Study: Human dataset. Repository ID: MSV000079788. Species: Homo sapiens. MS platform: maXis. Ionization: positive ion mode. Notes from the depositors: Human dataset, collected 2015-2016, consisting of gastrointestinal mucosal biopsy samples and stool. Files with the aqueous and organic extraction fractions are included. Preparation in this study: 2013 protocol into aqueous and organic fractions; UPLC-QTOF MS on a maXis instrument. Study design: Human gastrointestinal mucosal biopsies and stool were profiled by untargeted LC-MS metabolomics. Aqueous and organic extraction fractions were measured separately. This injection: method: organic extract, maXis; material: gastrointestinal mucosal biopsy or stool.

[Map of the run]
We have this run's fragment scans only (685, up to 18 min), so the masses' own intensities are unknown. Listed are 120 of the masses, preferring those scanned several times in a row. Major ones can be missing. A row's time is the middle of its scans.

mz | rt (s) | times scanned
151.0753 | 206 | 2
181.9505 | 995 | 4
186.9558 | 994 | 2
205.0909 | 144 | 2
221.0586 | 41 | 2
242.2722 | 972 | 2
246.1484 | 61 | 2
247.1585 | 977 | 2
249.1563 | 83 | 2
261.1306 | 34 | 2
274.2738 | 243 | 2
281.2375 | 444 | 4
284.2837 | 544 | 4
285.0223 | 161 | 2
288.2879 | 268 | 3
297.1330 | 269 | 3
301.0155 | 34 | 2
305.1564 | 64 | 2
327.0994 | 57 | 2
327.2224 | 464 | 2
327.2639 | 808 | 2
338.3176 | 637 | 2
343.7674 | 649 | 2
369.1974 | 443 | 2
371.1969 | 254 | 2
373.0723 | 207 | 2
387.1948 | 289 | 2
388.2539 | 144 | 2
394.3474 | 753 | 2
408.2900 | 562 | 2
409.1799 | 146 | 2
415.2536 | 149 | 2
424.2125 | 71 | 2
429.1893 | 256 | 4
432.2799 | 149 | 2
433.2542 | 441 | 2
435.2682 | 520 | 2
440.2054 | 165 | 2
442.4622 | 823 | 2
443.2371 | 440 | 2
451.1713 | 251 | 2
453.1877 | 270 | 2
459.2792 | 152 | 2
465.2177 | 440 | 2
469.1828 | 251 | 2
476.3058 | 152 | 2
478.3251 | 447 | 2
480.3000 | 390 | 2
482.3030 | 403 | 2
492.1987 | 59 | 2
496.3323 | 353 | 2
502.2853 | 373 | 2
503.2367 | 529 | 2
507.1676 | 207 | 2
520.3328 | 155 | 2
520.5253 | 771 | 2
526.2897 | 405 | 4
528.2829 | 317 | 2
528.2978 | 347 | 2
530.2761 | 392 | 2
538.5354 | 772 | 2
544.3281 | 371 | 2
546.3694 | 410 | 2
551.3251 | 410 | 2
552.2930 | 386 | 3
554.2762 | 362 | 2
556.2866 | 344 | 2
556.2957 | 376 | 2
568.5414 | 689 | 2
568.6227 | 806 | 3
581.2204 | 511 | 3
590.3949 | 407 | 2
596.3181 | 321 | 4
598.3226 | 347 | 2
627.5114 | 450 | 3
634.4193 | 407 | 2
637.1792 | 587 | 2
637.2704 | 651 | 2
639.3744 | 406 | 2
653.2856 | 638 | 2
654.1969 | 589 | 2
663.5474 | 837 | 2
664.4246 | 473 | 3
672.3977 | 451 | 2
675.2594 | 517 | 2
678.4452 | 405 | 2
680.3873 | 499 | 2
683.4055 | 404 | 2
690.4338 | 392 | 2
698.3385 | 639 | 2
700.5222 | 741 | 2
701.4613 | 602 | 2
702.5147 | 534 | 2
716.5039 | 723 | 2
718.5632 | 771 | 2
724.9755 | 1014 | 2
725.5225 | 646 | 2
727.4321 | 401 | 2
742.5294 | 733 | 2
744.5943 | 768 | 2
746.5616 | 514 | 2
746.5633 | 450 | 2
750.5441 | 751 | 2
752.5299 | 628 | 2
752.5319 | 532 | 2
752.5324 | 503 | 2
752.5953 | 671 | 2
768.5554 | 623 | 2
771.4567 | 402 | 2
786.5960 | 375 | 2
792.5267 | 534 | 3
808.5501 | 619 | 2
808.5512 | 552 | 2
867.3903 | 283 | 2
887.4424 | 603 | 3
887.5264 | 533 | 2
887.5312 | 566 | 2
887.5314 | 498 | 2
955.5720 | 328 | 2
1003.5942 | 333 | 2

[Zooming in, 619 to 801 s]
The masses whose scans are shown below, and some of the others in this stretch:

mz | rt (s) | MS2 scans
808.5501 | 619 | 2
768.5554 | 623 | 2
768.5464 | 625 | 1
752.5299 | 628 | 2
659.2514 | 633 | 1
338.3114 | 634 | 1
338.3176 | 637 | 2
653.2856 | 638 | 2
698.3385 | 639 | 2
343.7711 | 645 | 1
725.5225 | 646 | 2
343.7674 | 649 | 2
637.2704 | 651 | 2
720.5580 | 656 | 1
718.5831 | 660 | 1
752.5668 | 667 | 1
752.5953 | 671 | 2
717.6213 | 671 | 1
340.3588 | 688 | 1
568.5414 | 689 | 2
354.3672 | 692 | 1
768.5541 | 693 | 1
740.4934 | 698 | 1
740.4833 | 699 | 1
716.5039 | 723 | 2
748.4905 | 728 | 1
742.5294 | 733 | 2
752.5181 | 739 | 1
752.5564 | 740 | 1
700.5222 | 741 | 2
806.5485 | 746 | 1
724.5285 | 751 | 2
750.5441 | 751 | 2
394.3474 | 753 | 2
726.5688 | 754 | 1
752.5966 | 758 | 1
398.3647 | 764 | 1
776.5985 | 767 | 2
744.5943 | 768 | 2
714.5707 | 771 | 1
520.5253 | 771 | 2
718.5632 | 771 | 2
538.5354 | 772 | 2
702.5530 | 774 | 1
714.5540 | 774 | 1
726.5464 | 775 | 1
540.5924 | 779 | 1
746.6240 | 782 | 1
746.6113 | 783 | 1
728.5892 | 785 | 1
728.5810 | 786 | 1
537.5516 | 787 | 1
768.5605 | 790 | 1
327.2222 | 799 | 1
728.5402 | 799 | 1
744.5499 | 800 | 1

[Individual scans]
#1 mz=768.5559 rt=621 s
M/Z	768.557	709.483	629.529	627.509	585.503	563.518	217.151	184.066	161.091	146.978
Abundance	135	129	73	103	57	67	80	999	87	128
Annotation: Best ion formula, uncertain: C43H79NO8P+.

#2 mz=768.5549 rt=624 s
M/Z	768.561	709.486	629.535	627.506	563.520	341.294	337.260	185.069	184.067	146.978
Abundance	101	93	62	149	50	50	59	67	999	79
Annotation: The ion is C43H79NO8P+. Much of the strong signal is not assigned to this ion.

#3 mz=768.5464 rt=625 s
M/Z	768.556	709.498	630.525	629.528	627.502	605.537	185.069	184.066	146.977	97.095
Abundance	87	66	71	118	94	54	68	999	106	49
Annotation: Best ion formula, uncertain: C43H79NO8P+. This scan alone may not settle the call.

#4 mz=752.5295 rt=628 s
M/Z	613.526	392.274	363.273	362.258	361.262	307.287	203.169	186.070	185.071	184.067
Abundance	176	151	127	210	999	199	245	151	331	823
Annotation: Unknown.

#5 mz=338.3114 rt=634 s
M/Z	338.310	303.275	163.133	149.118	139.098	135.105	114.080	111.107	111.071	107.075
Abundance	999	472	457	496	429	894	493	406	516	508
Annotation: Mass differences fit H2O + NH3 to 303.275.

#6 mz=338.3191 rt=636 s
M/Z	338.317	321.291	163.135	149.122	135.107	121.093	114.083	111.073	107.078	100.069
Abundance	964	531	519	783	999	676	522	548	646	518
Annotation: Mass differences fit NH3 to 321.291.

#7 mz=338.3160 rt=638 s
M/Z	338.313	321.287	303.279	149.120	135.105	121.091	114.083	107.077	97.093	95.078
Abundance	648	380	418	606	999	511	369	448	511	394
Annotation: Mass differences fit H2O + NH3 to 303.279.

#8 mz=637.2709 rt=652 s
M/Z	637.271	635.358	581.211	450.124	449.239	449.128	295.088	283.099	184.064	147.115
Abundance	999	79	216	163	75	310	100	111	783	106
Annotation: Mass differences fit C4H8 to 581.211.

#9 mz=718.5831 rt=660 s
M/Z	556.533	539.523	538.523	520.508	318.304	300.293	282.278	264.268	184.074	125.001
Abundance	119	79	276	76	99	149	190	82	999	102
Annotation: Mass differences fit C6H10O5 to 556.533, C6H12O6 to 538.523. Formula candidates: C39H81N3O6P+, score 0.09.

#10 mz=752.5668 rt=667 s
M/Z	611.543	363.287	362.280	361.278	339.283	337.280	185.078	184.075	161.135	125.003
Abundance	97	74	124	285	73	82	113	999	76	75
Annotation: No confident match or formula.

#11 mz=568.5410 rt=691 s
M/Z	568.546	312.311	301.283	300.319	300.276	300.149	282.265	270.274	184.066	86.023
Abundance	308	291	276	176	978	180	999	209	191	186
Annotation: Fragments with one fitting formula: 86.023 C3H4NO2+. Formula candidates: C34H70N3O3+, score 0.11.

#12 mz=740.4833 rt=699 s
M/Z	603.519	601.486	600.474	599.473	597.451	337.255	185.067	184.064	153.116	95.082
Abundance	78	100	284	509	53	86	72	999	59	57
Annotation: Best ion formula, uncertain: C40H71NO9P+.
Annotated peaks: 601.486 C38H65O5+ | 600.474 C34H67NO5P+ | 337.255 C17H37O6+

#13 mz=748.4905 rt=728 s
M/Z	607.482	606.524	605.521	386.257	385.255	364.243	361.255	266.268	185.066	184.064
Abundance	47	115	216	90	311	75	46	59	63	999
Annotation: Best ion formula, uncertain: C42H71NO8P+. Confidence 0.50.
Annotated peaks: 607.482 C37H68O4P+ | 606.524 C41H68NO2+

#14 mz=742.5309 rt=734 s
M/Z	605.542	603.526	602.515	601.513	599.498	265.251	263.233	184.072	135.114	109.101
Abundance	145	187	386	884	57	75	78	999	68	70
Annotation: The ion is C41H77NO8P+. Confidence 0.99.
Annotated peaks: 265.251 C18H33O+ | 184.072 C5H15NO4P+ | 109.101 C8H13+

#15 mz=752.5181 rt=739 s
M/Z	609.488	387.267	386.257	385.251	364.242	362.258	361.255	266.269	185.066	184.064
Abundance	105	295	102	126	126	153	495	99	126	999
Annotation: Best ion formula, uncertain: C40H76NNaO8P+.
Annotated peaks: 364.242 C19H35NNaO4+

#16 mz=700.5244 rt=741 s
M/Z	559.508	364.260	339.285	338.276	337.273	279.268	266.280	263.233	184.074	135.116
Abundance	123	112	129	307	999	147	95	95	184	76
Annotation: The ion is C39H75NO7P+. Confidence 1.00.
Annotated peaks: 559.508 C37H67O3+ | 339.285 C21H39O3+ | 337.273 C21H37O3+ | 279.268 C19H35O+ | 135.116 C10H15+

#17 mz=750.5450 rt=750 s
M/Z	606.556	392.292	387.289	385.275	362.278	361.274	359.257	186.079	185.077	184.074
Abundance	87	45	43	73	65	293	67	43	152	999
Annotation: The ion is C43H77NO7P+. Confidence 0.96.
Annotated peaks: 387.289 C25H39O3+ | 361.274 C23H37O3+ | 359.257 C23H35O3+

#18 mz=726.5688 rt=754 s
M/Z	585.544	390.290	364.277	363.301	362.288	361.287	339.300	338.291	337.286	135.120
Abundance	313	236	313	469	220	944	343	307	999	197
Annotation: No annotation.

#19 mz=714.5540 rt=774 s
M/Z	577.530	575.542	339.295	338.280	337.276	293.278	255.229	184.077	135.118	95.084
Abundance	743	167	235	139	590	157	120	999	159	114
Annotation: Fragments with one fitting formula: 135.118 C10H15+.

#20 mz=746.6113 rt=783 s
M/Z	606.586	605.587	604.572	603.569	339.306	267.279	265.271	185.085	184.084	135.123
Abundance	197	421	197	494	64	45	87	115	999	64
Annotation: Best ion formula, uncertain: C41H85N3O6P+. This scan alone may not settle the call. Confidence 0.50.
Annotated peaks: 339.306 C25H39+ | 267.279 C17H35N2+ | 184.084 C4H15N3O3P+

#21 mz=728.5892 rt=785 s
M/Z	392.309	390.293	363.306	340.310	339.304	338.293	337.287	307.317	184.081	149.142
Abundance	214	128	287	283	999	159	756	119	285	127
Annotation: Unassigned.

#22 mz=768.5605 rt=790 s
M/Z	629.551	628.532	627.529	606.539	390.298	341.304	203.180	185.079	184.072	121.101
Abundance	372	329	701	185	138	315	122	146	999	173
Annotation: Fragments with one fitting formula: 121.101 C9H13+.

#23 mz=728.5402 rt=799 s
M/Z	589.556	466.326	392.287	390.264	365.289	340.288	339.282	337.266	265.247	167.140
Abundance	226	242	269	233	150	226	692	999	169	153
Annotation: Unknown.

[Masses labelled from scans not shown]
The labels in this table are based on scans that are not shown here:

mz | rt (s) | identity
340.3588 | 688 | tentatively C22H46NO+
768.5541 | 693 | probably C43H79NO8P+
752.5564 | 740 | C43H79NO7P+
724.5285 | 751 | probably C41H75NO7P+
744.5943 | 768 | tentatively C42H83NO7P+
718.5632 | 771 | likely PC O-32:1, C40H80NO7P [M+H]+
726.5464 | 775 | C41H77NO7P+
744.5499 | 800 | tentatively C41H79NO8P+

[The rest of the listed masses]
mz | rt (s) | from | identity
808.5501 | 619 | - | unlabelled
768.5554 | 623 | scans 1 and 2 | tentatively C43H79NO8P+
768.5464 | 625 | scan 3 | tentatively C43H79NO8P+
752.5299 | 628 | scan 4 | unlabelled
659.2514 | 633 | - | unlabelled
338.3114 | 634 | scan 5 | unlabelled
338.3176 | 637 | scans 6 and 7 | unlabelled
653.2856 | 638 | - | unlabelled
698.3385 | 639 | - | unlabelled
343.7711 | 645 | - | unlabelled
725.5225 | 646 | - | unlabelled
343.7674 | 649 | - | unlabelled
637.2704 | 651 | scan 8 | unlabelled
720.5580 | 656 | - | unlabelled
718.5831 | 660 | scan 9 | unlabelled
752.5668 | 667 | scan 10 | unlabelled
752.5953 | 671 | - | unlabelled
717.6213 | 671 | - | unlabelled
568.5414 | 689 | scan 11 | unlabelled
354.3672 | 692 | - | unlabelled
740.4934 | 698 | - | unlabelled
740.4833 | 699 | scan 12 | tentatively C40H71NO9P+
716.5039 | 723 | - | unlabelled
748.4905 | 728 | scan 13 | tentatively C42H71NO8P+
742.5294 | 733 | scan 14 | C41H77NO8P+
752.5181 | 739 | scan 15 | tentatively C40H76NNaO8P+
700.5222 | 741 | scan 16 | C39H75NO7P+
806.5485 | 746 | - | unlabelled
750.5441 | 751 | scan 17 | C43H77NO7P+
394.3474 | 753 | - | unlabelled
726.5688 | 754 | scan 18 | unlabelled
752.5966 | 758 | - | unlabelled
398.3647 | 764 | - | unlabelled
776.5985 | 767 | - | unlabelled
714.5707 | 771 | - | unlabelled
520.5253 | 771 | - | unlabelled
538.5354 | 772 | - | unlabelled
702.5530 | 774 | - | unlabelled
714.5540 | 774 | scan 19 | unlabelled
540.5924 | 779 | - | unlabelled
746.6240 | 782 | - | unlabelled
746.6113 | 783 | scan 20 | tentatively C41H85N3O6P+
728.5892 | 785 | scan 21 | unlabelled
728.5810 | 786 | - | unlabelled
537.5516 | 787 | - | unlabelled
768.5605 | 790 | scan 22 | unlabelled
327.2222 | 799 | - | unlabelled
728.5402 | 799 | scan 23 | unlabelled